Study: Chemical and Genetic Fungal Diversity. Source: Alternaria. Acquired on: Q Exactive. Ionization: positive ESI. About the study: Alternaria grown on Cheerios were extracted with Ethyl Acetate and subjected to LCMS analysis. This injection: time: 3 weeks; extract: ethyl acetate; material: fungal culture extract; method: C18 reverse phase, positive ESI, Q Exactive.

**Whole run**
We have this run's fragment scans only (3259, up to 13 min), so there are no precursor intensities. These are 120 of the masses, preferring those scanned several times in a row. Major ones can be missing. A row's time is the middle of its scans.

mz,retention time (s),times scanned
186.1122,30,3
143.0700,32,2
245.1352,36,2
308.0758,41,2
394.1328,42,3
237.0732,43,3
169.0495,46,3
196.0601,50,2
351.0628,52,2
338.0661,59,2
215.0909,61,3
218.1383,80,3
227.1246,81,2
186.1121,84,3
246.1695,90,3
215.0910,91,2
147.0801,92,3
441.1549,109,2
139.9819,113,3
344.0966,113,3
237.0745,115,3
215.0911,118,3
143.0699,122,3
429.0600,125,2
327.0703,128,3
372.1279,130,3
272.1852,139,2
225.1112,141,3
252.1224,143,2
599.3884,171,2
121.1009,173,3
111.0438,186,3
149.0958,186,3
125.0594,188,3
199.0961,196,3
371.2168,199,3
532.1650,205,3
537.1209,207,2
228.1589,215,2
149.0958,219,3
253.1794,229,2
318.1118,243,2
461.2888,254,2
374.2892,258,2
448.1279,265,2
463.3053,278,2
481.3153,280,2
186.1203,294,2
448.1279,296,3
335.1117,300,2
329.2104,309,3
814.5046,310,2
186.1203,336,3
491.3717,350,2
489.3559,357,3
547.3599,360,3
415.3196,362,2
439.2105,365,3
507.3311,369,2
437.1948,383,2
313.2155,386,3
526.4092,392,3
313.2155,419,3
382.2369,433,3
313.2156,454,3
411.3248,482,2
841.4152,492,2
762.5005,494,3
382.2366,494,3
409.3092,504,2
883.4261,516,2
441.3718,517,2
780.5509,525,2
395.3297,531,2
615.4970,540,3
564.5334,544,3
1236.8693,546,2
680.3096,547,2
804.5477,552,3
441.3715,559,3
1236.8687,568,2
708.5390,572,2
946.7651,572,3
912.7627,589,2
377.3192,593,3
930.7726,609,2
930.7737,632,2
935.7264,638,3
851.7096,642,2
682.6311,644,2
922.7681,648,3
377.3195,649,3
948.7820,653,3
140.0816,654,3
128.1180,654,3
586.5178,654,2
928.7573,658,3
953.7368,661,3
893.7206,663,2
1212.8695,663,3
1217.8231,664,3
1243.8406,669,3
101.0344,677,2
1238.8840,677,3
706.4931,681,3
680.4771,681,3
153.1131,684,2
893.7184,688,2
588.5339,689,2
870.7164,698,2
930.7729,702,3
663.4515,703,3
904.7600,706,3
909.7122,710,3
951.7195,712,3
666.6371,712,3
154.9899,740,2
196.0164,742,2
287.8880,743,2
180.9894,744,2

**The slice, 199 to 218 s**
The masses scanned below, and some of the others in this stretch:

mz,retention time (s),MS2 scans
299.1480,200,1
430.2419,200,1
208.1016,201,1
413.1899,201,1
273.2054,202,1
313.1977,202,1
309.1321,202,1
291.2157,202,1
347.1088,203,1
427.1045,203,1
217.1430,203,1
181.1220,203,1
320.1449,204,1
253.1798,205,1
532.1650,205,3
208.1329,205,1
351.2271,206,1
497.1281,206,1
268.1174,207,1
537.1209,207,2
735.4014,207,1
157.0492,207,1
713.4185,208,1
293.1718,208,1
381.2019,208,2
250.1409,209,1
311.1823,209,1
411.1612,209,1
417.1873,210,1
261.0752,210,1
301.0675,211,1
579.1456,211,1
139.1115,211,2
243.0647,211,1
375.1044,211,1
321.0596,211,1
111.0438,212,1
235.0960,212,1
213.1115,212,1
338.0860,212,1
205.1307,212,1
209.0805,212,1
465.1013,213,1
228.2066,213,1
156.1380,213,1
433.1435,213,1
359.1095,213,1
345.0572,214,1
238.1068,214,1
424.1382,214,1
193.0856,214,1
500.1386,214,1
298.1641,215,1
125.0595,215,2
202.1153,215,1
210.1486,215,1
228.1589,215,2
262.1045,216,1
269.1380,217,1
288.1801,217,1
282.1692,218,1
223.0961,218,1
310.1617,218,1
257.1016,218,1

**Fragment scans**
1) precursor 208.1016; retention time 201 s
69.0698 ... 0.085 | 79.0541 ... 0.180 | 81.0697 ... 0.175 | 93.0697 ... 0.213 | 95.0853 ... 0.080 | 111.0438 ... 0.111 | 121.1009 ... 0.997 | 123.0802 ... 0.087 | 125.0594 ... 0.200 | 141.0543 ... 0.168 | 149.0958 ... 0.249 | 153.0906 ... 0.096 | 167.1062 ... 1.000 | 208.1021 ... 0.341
Low-mass fragments fit 69.0698 C5H9+. Formula: undetermined. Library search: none.

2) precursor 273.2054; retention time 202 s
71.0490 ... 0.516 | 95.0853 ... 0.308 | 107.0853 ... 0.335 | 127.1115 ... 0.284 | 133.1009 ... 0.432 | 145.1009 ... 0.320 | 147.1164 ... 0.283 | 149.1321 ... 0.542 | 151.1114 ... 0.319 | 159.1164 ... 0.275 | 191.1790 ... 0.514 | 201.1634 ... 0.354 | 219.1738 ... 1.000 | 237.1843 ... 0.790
Likely formula C15H28O4 ([M+H]+, ion C15H29O4+).

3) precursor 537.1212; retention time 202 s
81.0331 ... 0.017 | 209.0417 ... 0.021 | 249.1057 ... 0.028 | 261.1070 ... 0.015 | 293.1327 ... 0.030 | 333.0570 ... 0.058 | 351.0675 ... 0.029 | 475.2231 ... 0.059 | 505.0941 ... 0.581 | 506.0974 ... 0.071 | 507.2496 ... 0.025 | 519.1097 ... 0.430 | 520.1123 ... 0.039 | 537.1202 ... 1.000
Likely formula C22H26O14 ([M+Na]+, ion C22H26NaO14+).

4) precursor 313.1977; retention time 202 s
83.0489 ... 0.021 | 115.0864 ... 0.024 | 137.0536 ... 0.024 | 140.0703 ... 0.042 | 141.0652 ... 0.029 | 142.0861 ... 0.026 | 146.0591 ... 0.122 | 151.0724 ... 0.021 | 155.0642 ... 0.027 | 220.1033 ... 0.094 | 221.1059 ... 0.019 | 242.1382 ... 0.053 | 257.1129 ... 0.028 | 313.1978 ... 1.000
Best ion formula, uncertain: C15H30NaO5+. Another ion of the same compound would help confirm this.

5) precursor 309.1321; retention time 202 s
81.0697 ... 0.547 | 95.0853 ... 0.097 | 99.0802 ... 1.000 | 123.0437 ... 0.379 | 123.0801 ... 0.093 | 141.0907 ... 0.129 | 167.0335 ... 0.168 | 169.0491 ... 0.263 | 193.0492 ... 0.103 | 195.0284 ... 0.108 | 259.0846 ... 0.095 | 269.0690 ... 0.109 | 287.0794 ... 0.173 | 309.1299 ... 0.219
[M+H]+ of C16H20O6; best candidate, uncertain: 11-Hydroxycurvularin, CC1CCCC(O)CC(=O)c2c(O)cc(O)cc2CC(=O)O1.
Possible structures for C16H20O6 [M+H]+ (probability): 11-Hydroxycurvularin, CC1CCCC(O)CC(=O)c2c(O)cc(O)cc2CC(=O)O1: 0.66 | Curvulone C, CC1CCCC(CC(=O)c2c(O)cc(O)cc2CC(=O)O)O1: 0.09 | Sumalactone D, CC(O)C1CCCCC(=O)c2c(O)cc(O)cc2CC(=O)O1: 0.04 | something else: 0.21

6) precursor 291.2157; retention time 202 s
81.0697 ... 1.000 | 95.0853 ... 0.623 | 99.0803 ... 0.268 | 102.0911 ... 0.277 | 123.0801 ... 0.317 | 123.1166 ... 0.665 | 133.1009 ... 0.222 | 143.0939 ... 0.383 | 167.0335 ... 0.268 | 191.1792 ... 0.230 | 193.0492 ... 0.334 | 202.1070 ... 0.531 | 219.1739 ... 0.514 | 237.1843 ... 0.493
Neutral losses: 3 H2O to 237.1843. Low-mass fragments fit 123.1166 C9H15+, 102.0911 C5H12NO+, 99.0803 C6H11O+, 95.0853 C7H11+, 81.0697 C6H9+. Formula: undetermined. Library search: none.

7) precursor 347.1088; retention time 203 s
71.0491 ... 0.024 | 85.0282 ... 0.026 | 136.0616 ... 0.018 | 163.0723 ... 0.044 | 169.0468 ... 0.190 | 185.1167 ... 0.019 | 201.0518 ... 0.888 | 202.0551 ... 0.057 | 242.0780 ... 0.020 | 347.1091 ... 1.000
Likely formula C16H20O7 ([M+Na]+, ion C16H20NaO7+).

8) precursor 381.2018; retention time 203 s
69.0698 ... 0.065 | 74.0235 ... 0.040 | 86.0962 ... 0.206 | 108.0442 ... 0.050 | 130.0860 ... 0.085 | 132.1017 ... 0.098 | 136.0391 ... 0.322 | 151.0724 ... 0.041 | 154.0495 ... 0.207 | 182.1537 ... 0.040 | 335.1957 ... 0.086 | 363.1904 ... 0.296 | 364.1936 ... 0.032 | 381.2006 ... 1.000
Neutral losses: H2O to 363.1904, CH2O2 to 335.1957. Low-mass fragments fit 154.0495 C7H8NO3+, 132.1017 C6H14NO2+, 130.0860 C6H12NO2+, 86.0962 C5H12N+, 69.0698 C5H9+. Tentative formulas, best first: C19H29N2O6+, score 0.77. If right, neutral C19H28N2O6, [M+H]+. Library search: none.

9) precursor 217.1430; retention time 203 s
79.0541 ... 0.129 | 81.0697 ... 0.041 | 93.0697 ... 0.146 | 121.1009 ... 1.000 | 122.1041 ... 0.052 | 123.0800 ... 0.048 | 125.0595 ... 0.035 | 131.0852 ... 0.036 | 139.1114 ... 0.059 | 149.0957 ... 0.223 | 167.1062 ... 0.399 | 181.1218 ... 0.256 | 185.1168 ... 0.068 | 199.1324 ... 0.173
Likely formula C11H20O4 ([M+H]+, ion C11H21O4+).

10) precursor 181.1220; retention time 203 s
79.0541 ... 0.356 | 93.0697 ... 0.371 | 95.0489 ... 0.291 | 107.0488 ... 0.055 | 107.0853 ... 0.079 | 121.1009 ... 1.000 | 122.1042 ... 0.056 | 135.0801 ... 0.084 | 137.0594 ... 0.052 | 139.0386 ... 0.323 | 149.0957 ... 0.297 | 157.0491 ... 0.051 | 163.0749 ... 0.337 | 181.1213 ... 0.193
Appears at about the same time as scan 9, and together they fit one molecule, C11H20O4, as [M+H]+ there and [M+H-2H2O]+ here. That would make the ion C11H17O2+.

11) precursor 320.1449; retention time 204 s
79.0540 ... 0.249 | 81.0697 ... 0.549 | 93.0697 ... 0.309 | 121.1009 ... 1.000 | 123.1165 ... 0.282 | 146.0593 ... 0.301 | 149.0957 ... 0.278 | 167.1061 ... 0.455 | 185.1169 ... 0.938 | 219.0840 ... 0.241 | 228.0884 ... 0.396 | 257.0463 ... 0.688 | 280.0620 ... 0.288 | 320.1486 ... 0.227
Low-mass fragments fit 149.0957 C10H13O+, 123.1165 C9H15+, 93.0697 C7H9+, 81.0697 C6H9+, 79.0540 C6H7+. Formula: undetermined. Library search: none.

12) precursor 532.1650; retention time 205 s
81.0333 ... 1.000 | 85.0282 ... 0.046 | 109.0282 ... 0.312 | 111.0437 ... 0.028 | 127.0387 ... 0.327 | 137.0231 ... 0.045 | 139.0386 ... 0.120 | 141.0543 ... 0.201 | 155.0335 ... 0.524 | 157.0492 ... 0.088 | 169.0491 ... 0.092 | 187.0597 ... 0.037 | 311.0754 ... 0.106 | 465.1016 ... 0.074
Comes out with scan 3, and the two masses fit one molecule, C22H26O14, as [M+Na]+ there and [M+NH4]+ here. So this ion is probably C22H30NO14+.

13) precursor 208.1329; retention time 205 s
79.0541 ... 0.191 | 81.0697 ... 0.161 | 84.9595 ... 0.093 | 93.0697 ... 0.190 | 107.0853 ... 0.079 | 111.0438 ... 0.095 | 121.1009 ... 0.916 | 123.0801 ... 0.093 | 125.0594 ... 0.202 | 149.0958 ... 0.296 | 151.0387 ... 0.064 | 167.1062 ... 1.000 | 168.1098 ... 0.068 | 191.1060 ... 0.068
Best ion formula, uncertain: C12H18NO2+.

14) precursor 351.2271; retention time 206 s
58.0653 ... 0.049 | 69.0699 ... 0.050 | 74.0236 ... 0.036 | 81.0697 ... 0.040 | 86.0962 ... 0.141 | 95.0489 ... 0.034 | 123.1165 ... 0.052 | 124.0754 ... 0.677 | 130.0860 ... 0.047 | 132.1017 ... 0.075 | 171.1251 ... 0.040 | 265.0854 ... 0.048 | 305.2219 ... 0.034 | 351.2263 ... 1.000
Composition C19H31N2O4+; not identified further.

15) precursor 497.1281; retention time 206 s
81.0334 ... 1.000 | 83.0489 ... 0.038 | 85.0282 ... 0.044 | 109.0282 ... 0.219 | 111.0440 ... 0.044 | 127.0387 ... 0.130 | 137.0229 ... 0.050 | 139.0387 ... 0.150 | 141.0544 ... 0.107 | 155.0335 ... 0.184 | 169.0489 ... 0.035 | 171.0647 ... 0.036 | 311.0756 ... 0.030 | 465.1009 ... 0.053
Best ion formula, uncertain: C22H25O13+.

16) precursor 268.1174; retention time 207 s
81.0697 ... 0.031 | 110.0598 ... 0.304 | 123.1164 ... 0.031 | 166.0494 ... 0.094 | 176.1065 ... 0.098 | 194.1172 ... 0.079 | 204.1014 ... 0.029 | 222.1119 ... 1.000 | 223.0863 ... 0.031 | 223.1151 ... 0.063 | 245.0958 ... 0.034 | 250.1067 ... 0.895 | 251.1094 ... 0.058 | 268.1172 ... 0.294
Likely formula C13H17NO5 ([M+H]+, ion C13H18NO5+).

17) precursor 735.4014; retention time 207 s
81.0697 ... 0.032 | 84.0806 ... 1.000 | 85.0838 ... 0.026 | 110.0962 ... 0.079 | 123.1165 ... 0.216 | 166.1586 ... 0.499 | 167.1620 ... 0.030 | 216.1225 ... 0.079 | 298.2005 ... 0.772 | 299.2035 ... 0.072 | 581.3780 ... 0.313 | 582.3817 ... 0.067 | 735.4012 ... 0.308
Low-mass fragments fit 166.1586 C11H20N+, 123.1165 C9H15+, 110.0962 C7H12N+, 84.0806 C5H10N+. Formula: undetermined. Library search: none.

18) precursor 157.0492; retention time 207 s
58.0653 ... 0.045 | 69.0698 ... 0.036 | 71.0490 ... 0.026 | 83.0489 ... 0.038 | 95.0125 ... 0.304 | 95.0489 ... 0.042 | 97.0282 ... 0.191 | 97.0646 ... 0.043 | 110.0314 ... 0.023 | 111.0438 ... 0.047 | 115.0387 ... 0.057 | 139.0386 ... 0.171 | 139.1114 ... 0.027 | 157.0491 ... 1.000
Composition C7H9O4+; not identified further.

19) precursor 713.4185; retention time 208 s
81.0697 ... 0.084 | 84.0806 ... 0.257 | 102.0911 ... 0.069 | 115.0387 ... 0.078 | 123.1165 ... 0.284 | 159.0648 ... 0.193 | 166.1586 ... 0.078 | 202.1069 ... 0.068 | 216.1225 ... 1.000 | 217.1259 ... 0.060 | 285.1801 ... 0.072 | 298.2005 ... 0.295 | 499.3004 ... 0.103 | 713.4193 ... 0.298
Best ion formula, uncertain: C36H61N2O12+.

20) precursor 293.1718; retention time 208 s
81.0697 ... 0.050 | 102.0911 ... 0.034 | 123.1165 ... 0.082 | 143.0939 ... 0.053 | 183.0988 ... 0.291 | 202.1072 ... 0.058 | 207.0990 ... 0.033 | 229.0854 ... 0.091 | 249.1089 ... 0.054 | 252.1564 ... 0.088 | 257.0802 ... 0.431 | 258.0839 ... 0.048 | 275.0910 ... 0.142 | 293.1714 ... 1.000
Composition C15H26NaO4+; not identified further. Another ion of the same compound would help confirm this.

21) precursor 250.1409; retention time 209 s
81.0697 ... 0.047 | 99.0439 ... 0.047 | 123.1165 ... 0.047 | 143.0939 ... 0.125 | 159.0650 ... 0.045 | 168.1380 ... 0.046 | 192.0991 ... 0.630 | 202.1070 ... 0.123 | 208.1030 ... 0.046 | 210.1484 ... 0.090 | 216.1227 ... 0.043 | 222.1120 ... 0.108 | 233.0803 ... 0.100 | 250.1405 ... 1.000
Composition C12H21NNaO3+; not identified further. Another ion of the same compound would help confirm this.

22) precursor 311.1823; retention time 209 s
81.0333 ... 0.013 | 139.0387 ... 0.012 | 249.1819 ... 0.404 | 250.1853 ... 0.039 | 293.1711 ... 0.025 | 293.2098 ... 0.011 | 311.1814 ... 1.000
Likely formula C15H28O5 ([M+Na]+, ion C15H28NaO5+).
Possible structures for C15H28O5 [M+Na]+ (probability): 3-hydroxypentadecanedioic acid, O=C(O)CCCCCCCCCCCC(O)CC(=O)O: 0.18 | something else: 0.82

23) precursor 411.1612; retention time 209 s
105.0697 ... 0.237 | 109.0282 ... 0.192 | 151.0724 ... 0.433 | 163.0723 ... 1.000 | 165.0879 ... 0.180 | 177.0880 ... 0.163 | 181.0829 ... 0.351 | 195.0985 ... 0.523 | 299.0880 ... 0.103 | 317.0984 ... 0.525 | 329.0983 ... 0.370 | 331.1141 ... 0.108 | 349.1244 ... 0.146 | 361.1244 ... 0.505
Likely formula C18H28O9 ([M+Na]+, ion C18H28NaO9+). Another ion of the same compound would help confirm this.

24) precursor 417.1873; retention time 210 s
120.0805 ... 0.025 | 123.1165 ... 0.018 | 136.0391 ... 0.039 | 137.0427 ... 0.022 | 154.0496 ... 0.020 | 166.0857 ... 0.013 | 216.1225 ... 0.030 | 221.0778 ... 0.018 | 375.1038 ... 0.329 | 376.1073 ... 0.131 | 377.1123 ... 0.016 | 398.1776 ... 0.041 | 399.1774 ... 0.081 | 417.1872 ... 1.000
Neutral losses: H2O to 399.1774. Best ion formula, uncertain: C21H30NaO7+. This scan alone may not settle the call.

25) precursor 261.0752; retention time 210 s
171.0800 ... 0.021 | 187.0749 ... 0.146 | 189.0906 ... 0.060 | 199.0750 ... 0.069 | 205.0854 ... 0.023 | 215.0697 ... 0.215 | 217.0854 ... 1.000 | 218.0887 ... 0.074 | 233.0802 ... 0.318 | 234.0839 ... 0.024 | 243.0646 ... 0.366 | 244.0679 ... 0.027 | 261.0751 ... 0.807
Composition C14H13O5+; not identified further. Possibly formed in the source.

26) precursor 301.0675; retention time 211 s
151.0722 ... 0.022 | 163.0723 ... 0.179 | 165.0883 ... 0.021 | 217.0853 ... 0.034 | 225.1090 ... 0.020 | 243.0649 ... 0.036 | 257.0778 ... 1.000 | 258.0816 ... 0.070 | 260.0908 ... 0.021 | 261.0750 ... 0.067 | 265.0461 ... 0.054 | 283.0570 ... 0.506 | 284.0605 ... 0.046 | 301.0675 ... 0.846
Likely formula C14H14O6 ([M+Na]+, ion C14H14NaO6+).
Possible structures for C14H14O6 [M+Na]+ (probability): Alternarienonic acid, COc1cc(O)c(C(=O)O)c(C2=C(C)CC(O)C2=O)c1: 0.12 | COc1cc(O)c2c(c1)C(C(=O)O)=C(C)CC(O)C2=O: 0.03 | something else: 0.85

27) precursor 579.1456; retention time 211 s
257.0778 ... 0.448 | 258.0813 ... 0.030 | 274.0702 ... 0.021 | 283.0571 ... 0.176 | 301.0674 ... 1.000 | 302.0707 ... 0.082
Appears at about the same time as scan 26, and together they fit one molecule, C14H14O6, as [M+Na]+ there and [2M+Na]+ here. The ion is then C28H28NaO12+.

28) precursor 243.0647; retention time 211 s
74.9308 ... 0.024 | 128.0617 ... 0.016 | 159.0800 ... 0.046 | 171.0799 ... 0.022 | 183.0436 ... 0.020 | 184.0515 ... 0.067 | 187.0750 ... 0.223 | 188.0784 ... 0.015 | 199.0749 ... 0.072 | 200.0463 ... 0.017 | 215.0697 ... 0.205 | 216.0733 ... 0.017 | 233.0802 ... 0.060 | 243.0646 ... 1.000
Composition C14H11O4+; not identified further. Possibly formed in the source.

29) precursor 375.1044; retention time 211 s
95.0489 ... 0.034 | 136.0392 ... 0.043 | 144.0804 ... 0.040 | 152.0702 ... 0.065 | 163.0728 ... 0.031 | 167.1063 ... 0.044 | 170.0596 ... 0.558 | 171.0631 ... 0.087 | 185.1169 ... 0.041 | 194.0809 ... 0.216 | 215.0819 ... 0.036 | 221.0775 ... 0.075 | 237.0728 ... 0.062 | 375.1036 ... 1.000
Best ion formula, uncertain: C17H20NaO8+. Another ion of the same compound would help confirm this.

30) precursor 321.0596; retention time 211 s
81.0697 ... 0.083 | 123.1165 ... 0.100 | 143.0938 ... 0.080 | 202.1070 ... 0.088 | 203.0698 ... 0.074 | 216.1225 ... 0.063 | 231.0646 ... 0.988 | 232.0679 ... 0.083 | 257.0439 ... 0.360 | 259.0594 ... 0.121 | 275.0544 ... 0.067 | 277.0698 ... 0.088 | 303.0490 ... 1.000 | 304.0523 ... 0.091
Likely formula C15H12O8 ([M+H]+, ion C15H13O8+).

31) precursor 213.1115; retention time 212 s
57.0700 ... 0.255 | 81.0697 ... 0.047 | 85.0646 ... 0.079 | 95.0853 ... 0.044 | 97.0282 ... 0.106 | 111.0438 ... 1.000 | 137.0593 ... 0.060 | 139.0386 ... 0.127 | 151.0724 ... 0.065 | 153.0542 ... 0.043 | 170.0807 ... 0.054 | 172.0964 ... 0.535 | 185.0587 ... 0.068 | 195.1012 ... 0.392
Likely formula C11H16O4 ([M+H]+, ion C11H17O4+).

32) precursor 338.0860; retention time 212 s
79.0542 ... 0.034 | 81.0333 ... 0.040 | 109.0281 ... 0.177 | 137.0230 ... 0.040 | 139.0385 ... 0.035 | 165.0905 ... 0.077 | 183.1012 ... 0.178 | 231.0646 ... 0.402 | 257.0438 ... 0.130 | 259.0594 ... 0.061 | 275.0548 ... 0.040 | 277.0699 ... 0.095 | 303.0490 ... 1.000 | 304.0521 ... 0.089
Elutes with scan 30, and the two masses fit one molecule, C15H12O8, as [M+H]+ there and [M+NH4]+ here. Neutral losses: H2O + NH3 to 303.0490. Tentatively alternarian acid, COc1cc(O)c(C(=O)O)c(-c2c(C)cc(C(=O)O)oc2=O)c1 or a related isomer (C15H12O8, [M+NH4]+).
Possible structures for C15H12O8 [M+NH4]+ (probability): alternarian acid, COc1cc(O)c(C(=O)O)c(-c2c(C)cc(C(=O)O)oc2=O)c1: 0.39 | COc1cc(O)cc(-c2c(C)cc(C(=O)O)oc2=O)c1C(=O)O: 0.06 | COc1cc(O)c2c(=O)oc(C(=O)O)c(C(C)=CC(=O)O)c2c1: 0.05 | COc1cc(O)c(C(=O)O)c(-c2c(C)cc(=O)oc2C(=O)O)c1: 0.03 | something else: 0.47

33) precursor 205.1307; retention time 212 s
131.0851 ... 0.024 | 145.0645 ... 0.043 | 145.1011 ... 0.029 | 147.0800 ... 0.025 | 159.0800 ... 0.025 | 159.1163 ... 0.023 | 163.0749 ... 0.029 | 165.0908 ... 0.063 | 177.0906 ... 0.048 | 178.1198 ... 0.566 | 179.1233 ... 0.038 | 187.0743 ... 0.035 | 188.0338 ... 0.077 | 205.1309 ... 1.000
Neutral losses: HCN to 178.1198. Best ion formula, uncertain: C10H18N2NaO+. This scan alone may not settle the call.

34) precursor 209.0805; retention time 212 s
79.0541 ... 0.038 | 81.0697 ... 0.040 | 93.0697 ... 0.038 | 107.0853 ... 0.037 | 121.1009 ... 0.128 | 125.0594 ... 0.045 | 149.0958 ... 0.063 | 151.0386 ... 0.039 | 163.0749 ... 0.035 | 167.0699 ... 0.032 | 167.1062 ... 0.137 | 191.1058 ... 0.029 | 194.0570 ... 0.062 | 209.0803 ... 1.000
Neutral losses: C2H2O to 167.0699, CH2O2 to 163.0749. Likely formula C11H12O4 ([M+H]+, ion C11H13O4+).

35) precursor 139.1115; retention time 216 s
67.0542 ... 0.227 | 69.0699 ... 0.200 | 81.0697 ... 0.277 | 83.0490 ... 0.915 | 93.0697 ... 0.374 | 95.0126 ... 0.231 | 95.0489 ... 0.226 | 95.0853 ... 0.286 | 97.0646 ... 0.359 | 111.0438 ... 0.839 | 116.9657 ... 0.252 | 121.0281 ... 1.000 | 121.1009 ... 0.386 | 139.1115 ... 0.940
Neutral losses: C3H6 to 97.0646, C2H6O to 93.0697, C4H8 to 83.0490. Composition C9H15O+; not identified further.
Possible structures for C9H14O [M+H]+ (probability): 2,4-Nonadienal, CCCCC=CC=CC=O: 0.25 | something else: 0.75

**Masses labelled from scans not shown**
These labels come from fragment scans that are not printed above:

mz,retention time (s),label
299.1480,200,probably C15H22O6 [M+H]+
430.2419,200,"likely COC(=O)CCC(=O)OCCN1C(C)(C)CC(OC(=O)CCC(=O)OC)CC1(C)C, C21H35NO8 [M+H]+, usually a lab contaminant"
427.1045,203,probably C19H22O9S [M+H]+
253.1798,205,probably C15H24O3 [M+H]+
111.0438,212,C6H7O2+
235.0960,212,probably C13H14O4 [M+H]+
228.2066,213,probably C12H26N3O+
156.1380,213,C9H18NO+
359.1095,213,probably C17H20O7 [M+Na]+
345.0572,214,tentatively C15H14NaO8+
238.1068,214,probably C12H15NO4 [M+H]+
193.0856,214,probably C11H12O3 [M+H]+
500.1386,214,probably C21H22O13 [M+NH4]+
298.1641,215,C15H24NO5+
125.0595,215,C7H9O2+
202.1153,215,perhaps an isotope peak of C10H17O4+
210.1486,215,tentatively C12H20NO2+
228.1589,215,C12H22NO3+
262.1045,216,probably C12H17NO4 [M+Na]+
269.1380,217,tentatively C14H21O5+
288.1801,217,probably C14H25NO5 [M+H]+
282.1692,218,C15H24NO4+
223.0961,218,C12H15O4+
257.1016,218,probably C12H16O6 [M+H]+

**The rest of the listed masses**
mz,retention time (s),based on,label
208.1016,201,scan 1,unassigned
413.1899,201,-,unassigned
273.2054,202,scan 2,probably C15H28O4 [M+H]+
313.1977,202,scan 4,tentatively C15H30NaO5+
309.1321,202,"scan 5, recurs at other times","tentatively 11-Hydroxycurvularin, C16H20O6 [M+H]+ (perhaps background, or a peak's tail)"
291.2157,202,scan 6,unassigned
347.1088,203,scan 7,probably C16H20O7 [M+Na]+
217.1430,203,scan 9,probably C11H20O4 [M+H]+
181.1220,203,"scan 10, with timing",probably [M+H-2H2O]+ of the molecule that gives 217.1430 (C11H20O4)
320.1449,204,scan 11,unassigned
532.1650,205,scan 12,probably C22H26O14 [M+NH4]+
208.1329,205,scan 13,tentatively C12H18NO2+
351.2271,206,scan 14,C19H31N2O4+
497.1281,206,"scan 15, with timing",probably [M+H-H2O]+ of the molecule that gives 532.1650 (C22H26O14)
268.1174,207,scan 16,probably C13H17NO5 [M+H]+
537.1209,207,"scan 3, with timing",probably [M+Na]+ of the molecule that gives 532.1650 (C22H26O14)
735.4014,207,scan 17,unassigned
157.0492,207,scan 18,C7H9O4+
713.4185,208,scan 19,tentatively C36H61N2O12+
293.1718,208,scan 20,probably C15H26NaO4+
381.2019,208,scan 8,unassigned
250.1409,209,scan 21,probably C12H21NNaO3+
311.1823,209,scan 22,probably C15H28O5 [M+Na]+
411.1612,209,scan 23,probably C18H28O9 [M+Na]+
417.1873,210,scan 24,tentatively C21H30NaO7+
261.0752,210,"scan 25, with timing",probably [M+H-H2O]+ of the molecule that gives 301.0675 (C14H14O6)
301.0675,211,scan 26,probably C14H14O6 [M+Na]+
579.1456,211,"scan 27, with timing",probably [2M+Na]+ of the molecule that gives 301.0675 (C14H14O6)
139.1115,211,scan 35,C9H15O+
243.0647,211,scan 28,C14H11O4+
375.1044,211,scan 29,tentatively C17H20NaO8+
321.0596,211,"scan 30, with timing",probably [M+H]+ of the molecule that gives 338.0860 (tentatively alternarian acid or an isomer)
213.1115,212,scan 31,probably C11H16O4 [M+H]+
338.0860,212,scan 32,"tentatively alternarian acid or an isomer, C15H12O8 [M+NH4]+"
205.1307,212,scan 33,tentatively C10H18N2NaO+
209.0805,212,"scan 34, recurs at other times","probably C11H12O4 [M+H]+ (perhaps background, or a peak's tail)"
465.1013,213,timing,probably [M+H-H2O]+ of the molecule that gives 500.1386 (C21H22O13)
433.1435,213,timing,probably [M+2Na-H]+ of the molecule that gives 411.1612 (C18H28O9)
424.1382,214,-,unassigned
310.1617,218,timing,probably [M+Na]+ of the molecule that gives 288.1801 (C14H25NO5)

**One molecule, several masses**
- At 203 s, 2 masses probably come from one molecule, C11H20O4: 217.1430 [M+H]+ and 181.1220 [M+H-2H2O]+.
- At 205 s, 3 masses probably come from one molecule, C22H26O14: 532.1650 [M+NH4]+, 537.1209 [M+Na]+ and 497.1281 [M+H-H2O]+.
- At 209 s, 2 masses probably come from one molecule, C18H28O9: 411.1612 [M+Na]+ and 433.1435 [M+2Na-H]+.
- At 211 s, 3 masses probably come from one molecule, C14H14O6: 301.0675 [M+Na]+, 261.0752 [M+H-H2O]+ and 579.1456 [2M+Na]+.
- At 212 s, 2 masses probably come from one molecule, tentatively alternarian acid or an isomer (C15H12O8): 338.0860 [M+NH4]+ and 321.0596 [M+H]+.
- At 214 s, 2 masses probably come from one molecule, C21H22O13: 500.1386 [M+NH4]+ and 465.1013 [M+H-H2O]+.
- At 217 s, 2 masses probably come from one molecule, C14H25NO5: 288.1801 [M+H]+ and 310.1617 [M+Na]+.